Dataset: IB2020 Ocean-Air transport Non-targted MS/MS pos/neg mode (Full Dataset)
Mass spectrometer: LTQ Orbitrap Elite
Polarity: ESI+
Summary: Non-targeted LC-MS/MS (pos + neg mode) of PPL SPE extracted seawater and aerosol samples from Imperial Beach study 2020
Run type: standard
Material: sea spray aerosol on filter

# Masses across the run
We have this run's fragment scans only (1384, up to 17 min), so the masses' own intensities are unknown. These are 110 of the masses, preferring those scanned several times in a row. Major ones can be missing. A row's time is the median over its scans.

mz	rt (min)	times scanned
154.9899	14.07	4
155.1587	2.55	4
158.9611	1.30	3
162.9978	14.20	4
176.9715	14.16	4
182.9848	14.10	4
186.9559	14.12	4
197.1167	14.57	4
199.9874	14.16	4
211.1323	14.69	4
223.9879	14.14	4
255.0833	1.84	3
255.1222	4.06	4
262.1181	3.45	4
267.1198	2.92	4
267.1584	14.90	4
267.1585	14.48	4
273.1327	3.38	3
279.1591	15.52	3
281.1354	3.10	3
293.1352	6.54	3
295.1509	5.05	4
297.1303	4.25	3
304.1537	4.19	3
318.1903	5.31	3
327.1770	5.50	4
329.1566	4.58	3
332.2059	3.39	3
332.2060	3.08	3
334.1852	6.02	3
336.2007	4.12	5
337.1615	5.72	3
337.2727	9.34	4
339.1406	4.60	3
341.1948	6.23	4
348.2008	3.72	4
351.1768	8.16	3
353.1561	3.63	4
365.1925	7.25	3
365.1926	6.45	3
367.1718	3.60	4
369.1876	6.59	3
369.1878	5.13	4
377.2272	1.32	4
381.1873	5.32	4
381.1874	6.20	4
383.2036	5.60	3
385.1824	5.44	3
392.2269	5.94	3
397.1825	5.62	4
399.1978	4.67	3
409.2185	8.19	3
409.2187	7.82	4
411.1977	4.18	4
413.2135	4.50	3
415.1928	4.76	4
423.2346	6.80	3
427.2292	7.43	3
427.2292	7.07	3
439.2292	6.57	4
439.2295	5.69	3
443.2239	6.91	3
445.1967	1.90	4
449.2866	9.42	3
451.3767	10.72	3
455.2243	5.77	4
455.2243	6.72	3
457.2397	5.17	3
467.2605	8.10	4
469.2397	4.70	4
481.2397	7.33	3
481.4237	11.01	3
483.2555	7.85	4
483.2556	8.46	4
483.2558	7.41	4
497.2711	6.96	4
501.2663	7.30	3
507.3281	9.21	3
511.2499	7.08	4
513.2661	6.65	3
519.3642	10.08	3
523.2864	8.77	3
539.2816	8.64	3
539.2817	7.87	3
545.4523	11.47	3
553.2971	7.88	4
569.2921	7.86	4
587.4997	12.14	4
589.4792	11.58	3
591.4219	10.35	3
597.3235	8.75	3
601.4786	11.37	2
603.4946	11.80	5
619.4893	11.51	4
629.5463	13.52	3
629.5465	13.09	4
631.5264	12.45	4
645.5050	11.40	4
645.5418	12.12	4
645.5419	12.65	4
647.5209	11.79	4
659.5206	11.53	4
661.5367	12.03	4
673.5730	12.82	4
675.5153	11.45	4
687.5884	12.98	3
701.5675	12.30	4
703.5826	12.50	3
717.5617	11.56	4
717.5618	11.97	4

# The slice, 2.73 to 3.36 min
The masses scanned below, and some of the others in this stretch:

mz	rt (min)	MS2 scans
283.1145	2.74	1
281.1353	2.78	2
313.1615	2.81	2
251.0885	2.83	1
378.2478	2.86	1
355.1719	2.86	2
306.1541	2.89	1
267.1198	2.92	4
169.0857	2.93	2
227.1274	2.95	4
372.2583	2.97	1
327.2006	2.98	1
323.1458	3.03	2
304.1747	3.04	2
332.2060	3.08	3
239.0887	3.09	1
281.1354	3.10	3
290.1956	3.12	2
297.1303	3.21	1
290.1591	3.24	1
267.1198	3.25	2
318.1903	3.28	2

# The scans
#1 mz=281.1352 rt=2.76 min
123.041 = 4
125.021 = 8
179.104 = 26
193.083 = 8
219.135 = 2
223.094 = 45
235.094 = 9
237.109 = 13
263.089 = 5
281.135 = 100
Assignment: C13H22NaO5+; most likely C13H22O5 as [M+Na]+. No structure assigned.
Fragment ions: 281.135 precursor; 237.109 C11H18NaO4+ loss of C2H4O; 235.094 C11H16NaO4+ loss of C2H6O; 223.094 C10H16NaO4+ loss of C3H6O; 219.135 C12H20NaO2+ loss of CH2O3; 193.083 C9H14NaO3+ loss of C4H8O2; 179.104 C9H16NaO2+; 125.021 C4H6NaO3+

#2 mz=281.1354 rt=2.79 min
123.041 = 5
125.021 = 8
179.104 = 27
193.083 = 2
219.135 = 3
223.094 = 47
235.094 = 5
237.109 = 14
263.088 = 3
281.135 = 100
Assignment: C13H22NaO5+; most likely C13H22O5 as [M+Na]+. No structure assigned.
Fragment ions: 281.135 precursor; 237.109 C11H18NaO4+ loss of C2H4O; 235.094 C11H16NaO4+ loss of C2H6O; 223.094 C10H16NaO4+ loss of C3H6O; 219.135 C12H20NaO2+ loss of CH2O3; 193.083 C9H14NaO3+ loss of C4H8O2; 179.104 C9H16NaO2+; 125.021 C4H6NaO3+

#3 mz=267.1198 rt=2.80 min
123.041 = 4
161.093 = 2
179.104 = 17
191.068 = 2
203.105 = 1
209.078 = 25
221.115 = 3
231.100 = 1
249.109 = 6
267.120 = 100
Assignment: C12H20NaO5+; most likely C12H20O5 as [M+Na]+. No structure assigned.
Fragment ions: 267.120 precursor; 249.109 C12H18NaO4+ loss of H2O; 221.115 C11H18NaO3+ loss of CH2O2; 209.078 C9H14NaO4+ loss of C3H6O; 203.105 C11H16NaO2+ loss of CH2O2 + H2O; 191.068 C9H12NaO3+ loss of C3H8O2; 179.104 C9H16NaO2+ loss of C3H4O3; 161.093 C9H14NaO+

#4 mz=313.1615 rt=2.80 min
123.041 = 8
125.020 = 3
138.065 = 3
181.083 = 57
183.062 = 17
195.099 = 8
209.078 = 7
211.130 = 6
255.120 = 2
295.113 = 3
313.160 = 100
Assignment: C14H26NaO6+; most likely C14H26O6 as [M+Na]+. No structure assigned.
Fragment ions: 313.160 precursor; 255.120 C11H20NaO5+ loss of C3H6O; 211.130 C10H20NaO3+; 209.078 C9H14NaO4+; 195.099 C9H16NaO3+; 183.062 C7H12NaO4+; 181.083 C8H14NaO3+; 125.020 C4H6NaO3+

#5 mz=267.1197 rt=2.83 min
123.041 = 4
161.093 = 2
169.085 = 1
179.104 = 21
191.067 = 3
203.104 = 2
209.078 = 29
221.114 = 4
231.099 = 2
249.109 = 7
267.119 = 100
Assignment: C12H20NaO5+; most likely C12H20O5 as [M+Na]+. No structure assigned.
Fragment ions: 267.119 precursor; 249.109 C12H18NaO4+ loss of H2O; 221.114 C11H18NaO3+ loss of CH2O2; 209.078 C9H14NaO4+ loss of C3H6O; 203.104 C11H16NaO2+ loss of CH2O2 + H2O; 191.067 C9H12NaO3+ loss of C3H8O2; 179.104 C9H16NaO2+ loss of C3H4O3; 169.085 C9H13O3+ loss of C3H7NaO2; 161.093 C9H14NaO+

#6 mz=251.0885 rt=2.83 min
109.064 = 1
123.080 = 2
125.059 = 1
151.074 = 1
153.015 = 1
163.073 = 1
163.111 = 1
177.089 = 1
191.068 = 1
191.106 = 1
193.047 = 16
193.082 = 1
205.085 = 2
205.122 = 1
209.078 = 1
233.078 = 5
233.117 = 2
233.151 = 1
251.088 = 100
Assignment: C11H16NaO5+; most likely C11H16O5 as [M+Na]+. No structure assigned.
Fragment ions: 251.088 precursor; 233.078 C11H14NaO4+ loss of H2O; 209.078 C9H14NaO4+ loss of C2H2O; 193.082 C9H14NaO3+ loss of C2H2O2; 193.047 C8H10NaO4+ loss of C3H6O; 191.068 C9H12NaO3+ loss of C2H4O2; 163.073 C8H12NaO2+ loss of C3H4O3; 153.015 C5H6NaO4+ loss of C6H10O; 151.074 C9H11O2+; 125.059 C7H9O2+; 109.064 C7H9O+

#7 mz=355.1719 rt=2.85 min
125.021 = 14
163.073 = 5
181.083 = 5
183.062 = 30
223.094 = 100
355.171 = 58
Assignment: C16H28NaO7+; most likely C16H28O7 as [M+Na]+. No structure assigned.
Fragment ions: 355.171 precursor; 223.094 C10H16NaO4+; 183.062 C7H12NaO4+; 181.083 C8H14NaO3+; 163.073 C8H12NaO2+; 125.021 C4H6NaO3+

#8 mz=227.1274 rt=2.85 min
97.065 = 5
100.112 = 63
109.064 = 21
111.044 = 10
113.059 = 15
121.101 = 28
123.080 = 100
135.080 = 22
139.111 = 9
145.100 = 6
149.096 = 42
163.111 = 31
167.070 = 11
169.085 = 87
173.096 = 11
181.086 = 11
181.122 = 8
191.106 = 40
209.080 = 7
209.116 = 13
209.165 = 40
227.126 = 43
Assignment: C12H19O4+; most likely C12H18O4 as [M+H]+. No structure assigned.
Fragment ions: 227.126 precursor; 209.116 C12H17O3+ loss of H2O; 191.106 C12H15O2+ loss of 2 H2O; 181.122 C11H17O2+ loss of CH2O2; 181.086 C10H13O3+ loss of C2H6O; 173.096 C12H13O+ loss of 3 H2O; 169.085 C9H13O3+ loss of C3H6O; 167.070 C9H11O3+ loss of C3H8O; 163.111 C11H15O+ loss of CH2O2 + H2O; 149.096 C10H13O+ loss of C2H6O3; 145.100 C11H13+; 139.111 C9H15O+ loss of C3H4O3; 135.080 C9H11O+ loss of C3H8O3; 121.101 C9H13+; 113.059 C6H9O2+; 111.044 C6H7O2+; 109.064 C7H9O+; 97.065 C6H9O+

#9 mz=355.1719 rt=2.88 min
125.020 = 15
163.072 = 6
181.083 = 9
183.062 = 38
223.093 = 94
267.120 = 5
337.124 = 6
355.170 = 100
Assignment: C16H28NaO7+; most likely C16H28O7 as [M+Na]+. No structure assigned.
Fragment ions: 355.170 precursor; 267.120 C12H20NaO5+ loss of C4H8O2; 223.093 C10H16NaO4+; 183.062 C7H12NaO4+; 181.083 C8H14NaO3+; 163.072 C8H12NaO2+; 125.020 C4H6NaO3+

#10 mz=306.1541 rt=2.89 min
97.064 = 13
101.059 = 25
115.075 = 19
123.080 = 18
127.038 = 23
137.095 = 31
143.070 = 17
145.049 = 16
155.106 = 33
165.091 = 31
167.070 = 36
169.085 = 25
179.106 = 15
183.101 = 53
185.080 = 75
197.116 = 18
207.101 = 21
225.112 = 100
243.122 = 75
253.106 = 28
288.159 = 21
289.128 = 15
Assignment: C13H24NO7+; most likely C13H20O7 as [M+NH4]+. No structure assigned.
Fragment ions: 289.128 C13H21O7+ loss of NH3; 253.106 C13H17O5+ loss of 2 H2O + NH3; 243.122 C12H19O5+ loss of CH5NO2; 225.112 C12H17O4+; 207.101 C12H15O3+; 197.116 C11H17O3+; 185.080 C9H13O4+; 183.101 C10H15O3+; 179.106 C11H15O2+; 169.085 C9H13O3+; 167.070 C9H11O3+; 165.091 C10H13O2+; 155.106 C9H15O2+; 145.049 C6H9O4+; 143.070 C7H11O3+; 137.095 C9H13O+; 127.038 C6H7O3+; 115.075 C6H11O2+; 101.059 C5H9O2+; 97.064 C6H9O+

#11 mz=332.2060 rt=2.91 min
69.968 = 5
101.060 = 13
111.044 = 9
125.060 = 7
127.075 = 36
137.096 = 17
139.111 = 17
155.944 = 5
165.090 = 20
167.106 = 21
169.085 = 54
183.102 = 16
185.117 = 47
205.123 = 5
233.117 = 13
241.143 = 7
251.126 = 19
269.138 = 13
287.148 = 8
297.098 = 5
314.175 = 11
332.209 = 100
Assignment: Precursor loses C2H7N to 287.148, C3H9NO2 to 241.143. Ranked ion formulas (unconfirmed): C16H30NO6+, score 0.62. If C16H30NO6+: fragments: 287.148 C14H23O6+, 269.138 C14H21O5+, 251.126 C14H19O4+, 241.143 C13H21O4+, 233.117 C14H17O3+, 205.123 C13H17O2+, 185.117 C10H17O3+, 183.102 C10H15O3+, 169.085 C9H13O3+, 167.106 C10H15O2+, 165.090 C10H13O2+, 139.111 C9H15O+, 137.096 C9H13O+, 127.075 C7H11O2+, 125.060 C7H9O2+, 111.044 C6H7O2+, 101.060 C5H9O2+.

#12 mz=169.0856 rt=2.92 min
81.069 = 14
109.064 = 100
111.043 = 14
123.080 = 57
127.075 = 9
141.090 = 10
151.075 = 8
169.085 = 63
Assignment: Composition C9H13O3+; not identified further.
Fragment ions: 169.085 precursor; 151.075 C9H11O2+ loss of H2O; 141.090 C8H13O2+ loss of CO; 127.075 C7H11O2+ loss of C2H2O; 111.043 C6H7O2+ loss of C3H6O; 109.064 C7H9O+ loss of C2H4O2; 81.069 C6H9+ loss of C3H4O3

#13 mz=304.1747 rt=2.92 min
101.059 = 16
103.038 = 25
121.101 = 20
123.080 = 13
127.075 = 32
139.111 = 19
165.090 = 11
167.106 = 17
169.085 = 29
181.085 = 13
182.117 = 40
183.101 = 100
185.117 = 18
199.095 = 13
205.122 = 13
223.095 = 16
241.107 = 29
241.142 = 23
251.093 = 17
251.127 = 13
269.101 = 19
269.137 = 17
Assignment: Composition C14H26NO6+; not identified further.
Fragment ions: 269.137 C14H21O5+ loss of H2O + NH3; 251.127 C14H19O4+ loss of 2 H2O + NH3; 241.142 C13H21O4+ loss of CH5NO2; 241.107 C12H17O5+; 223.095 C12H15O4+; 205.122 C13H17O2+; 199.095 C10H15O4+; 185.117 C10H17O3+; 183.101 C10H15O3+; 182.117 C10H16NO2+; 169.085 C9H13O3+; 167.106 C10H15O2+; 165.090 C10H13O2+; 139.111 C9H15O+; 127.075 C7H11O2+; 121.101 C9H13+; 103.038 C4H7O3+; 101.059 C5H9O2+

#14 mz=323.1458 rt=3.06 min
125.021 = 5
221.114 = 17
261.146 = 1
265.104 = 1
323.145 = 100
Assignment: C15H24NaO6+; most likely C15H24O6 as [M+Na]+. No structure assigned.
Fragment ions: 323.145 precursor; 265.104 C12H18NaO5+ loss of C3H6O; 261.146 C14H22NaO3+ loss of CH2O3; 221.114 C11H18NaO3+; 125.021 C4H6NaO3+

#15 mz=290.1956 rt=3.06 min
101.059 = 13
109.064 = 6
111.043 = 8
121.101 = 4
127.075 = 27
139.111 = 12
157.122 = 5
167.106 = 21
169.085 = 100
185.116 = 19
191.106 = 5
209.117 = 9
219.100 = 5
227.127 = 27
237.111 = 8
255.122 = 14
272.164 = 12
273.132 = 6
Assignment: Ion formula probably C14H28NO5+. Much of the strong signal is not assigned to this ion.

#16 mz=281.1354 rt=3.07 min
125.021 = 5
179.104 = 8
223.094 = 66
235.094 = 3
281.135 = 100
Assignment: C13H22NaO5+; most likely C13H22O5 as [M+Na]+. No structure assigned.
Fragment ions: 281.135 precursor; 235.094 C11H16NaO4+ loss of C2H6O; 223.094 C10H16NaO4+ loss of C3H6O; 179.104 C9H16NaO2+; 125.021 C4H6NaO3+

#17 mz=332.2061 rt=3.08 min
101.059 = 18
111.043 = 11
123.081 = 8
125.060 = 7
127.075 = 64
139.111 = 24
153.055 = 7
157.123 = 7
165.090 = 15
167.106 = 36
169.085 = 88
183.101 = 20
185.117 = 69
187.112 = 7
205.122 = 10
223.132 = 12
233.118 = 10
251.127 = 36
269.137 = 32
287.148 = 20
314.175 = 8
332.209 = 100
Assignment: Precursor loses C2H7N to 287.148. Ranked ion formulas (unconfirmed): C16H30NO6+, score 0.74. If C16H30NO6+: assigned product ions: 287.148 C14H23O6+, 269.137 C14H21O5+, 251.127 C14H19O4+, 233.118 C14H17O3+, 223.132 C13H19O3+, 205.122 C13H17O2+, 187.112 C13H15O+, 185.117 C10H17O3+, 183.101 C10H15O3+, 169.085 C9H13O3+, 167.106 C10H15O2+, 165.090 C10H13O2+, 157.123 C9H17O2+, 153.055 C8H9O3+, 139.111 C9H15O+, 127.075 C7H11O2+, 125.060 C7H9O2+, 111.043 C6H7O2+, 101.059 C5H9O2+.

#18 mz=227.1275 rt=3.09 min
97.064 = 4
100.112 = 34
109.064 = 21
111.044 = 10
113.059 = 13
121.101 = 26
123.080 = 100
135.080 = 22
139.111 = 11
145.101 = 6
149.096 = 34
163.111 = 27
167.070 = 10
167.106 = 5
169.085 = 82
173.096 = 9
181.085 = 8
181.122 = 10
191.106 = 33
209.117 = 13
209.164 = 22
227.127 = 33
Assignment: C12H19O4+; most likely C12H18O4 as [M+H]+. No structure assigned.
Fragment ions: 227.127 precursor; 209.117 C12H17O3+ loss of H2O; 191.106 C12H15O2+ loss of 2 H2O; 181.122 C11H17O2+ loss of CH2O2; 181.085 C10H13O3+ loss of C2H6O; 173.096 C12H13O+ loss of 3 H2O; 169.085 C9H13O3+ loss of C3H6O; 167.106 C10H15O2+ loss of C2H4O2; 167.070 C9H11O3+ loss of C3H8O; 163.111 C11H15O+ loss of CH2O2 + H2O; 149.096 C10H13O+ loss of C2H6O3; 145.101 C11H13+; 139.111 C9H15O+ loss of C3H4O3; 135.080 C9H11O+ loss of C3H8O3; 121.101 C9H13+; 113.059 C6H9O2+; 111.044 C6H7O2+; 109.064 C7H9O+; 97.064 C6H9O+

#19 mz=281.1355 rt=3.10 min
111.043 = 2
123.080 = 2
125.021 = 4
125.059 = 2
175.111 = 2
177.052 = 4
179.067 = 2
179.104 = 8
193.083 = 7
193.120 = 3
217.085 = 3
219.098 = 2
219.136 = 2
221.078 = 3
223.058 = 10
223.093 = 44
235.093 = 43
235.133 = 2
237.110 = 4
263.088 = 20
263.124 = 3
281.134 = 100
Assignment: Ion formula probably C13H22NaO5+.
Fragment ions: 281.134 precursor; 263.124 C13H20NaO4+ loss of H2O; 235.093 C11H16NaO4+ loss of C2H6O; 223.093 C10H16NaO4+ loss of C3H6O; 223.058 C9H12NaO5+ loss of C4H10; 221.078 C10H14NaO4+ loss of C3H8O; 219.136 C12H20NaO2+ loss of CH2O3; 219.098 C11H16NaO3+ loss of C2H6O2; 193.120 C10H18NaO2+ loss of C3H4O3; 193.083 C9H14NaO3+ loss of C4H8O2; 179.104 C9H16NaO2+; 179.067 C8H12NaO3+; 177.052 C8H10NaO3+; 175.111 C12H15O+; 125.059 C7H9O2+; 125.021 C4H6NaO3+; 111.043 C6H7O2+

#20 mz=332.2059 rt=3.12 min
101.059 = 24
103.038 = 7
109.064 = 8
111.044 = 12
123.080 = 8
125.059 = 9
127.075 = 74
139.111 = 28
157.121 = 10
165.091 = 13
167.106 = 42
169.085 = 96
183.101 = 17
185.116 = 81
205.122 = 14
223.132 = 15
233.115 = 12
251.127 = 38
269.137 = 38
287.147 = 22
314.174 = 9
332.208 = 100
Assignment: C16H30NO6+; most likely C16H26O6 as [M+NH4]+. No structure assigned.
Fragment ions: 332.208 precursor; 287.147 C14H23O6+ loss of C2H7N; 269.137 C14H21O5+; 251.127 C14H19O4+; 233.115 C14H17O3+; 223.132 C13H19O3+; 205.122 C13H17O2+; 185.116 C10H17O3+; 183.101 C10H15O3+; 169.085 C9H13O3+; 167.106 C10H15O2+; 165.091 C10H13O2+; 157.121 C9H17O2+; 139.111 C9H15O+; 127.075 C7H11O2+; 125.059 C7H9O2+; 111.044 C6H7O2+; 109.064 C7H9O+; 103.038 C4H7O3+; 101.059 C5H9O2+

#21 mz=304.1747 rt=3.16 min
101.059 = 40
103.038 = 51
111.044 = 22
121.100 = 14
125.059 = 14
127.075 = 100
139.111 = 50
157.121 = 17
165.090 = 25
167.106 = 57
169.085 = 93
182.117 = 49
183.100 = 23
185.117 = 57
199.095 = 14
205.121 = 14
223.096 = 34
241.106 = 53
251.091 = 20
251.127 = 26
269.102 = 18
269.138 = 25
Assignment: Composition C14H26NO6+; not identified further.
Fragment ions: 269.138 C14H21O5+ loss of H2O + NH3; 251.127 C14H19O4+ loss of 2 H2O + NH3; 241.106 C12H17O5+; 223.096 C12H15O4+; 205.121 C13H17O2+; 199.095 C10H15O4+; 185.117 C10H17O3+; 183.100 C10H15O3+; 182.117 C10H16NO2+; 169.085 C9H13O3+; 167.106 C10H15O2+; 165.090 C10H13O2+; 157.121 C9H17O2+; 139.111 C9H15O+; 127.075 C7H11O2+; 125.059 C7H9O2+; 121.100 C9H13+; 111.044 C6H7O2+; 103.038 C4H7O3+; 101.059 C5H9O2+

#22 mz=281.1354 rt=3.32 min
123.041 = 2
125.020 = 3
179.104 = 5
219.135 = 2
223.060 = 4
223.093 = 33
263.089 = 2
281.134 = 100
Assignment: C13H22NaO5+; most likely C13H22O5 as [M+Na]+. No structure assigned.
Fragment ions: 281.134 precursor; 223.093 C10H16NaO4+ loss of C3H6O; 219.135 C12H20NaO2+ loss of CH2O3; 179.104 C9H16NaO2+; 125.020 C4H6NaO3+

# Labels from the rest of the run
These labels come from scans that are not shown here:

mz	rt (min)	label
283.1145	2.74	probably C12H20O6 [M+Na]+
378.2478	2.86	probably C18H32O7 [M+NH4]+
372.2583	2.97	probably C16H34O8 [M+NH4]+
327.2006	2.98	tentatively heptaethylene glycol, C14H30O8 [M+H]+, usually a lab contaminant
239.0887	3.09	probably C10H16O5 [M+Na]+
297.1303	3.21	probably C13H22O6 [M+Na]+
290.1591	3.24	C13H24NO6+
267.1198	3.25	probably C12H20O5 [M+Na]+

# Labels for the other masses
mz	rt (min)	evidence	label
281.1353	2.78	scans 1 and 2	probably C13H22O5 [M+Na]+
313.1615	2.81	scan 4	probably C14H26O6 [M+Na]+
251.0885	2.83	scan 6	probably C11H16O5 [M+Na]+
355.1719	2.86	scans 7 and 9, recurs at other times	probably C16H28O7 [M+Na]+ (perhaps background, or a peak's tail)
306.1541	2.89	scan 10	probably C13H20O7 [M+NH4]+
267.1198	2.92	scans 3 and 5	probably C12H20O5 [M+Na]+
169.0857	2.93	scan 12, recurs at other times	C9H13O3+ (perhaps background, or a peak's tail)
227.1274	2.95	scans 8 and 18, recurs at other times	probably C12H18O4 [M+H]+ (perhaps background, or a peak's tail)
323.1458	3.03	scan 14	probably C15H24O6 [M+Na]+
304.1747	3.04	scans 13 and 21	C14H26NO6+
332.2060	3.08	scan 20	probably C16H26O6 [M+NH4]+
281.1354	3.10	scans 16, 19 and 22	probably C13H22O5 [M+Na]+
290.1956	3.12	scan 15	tentatively C14H28NO5+ (the spectrum may be mixed)
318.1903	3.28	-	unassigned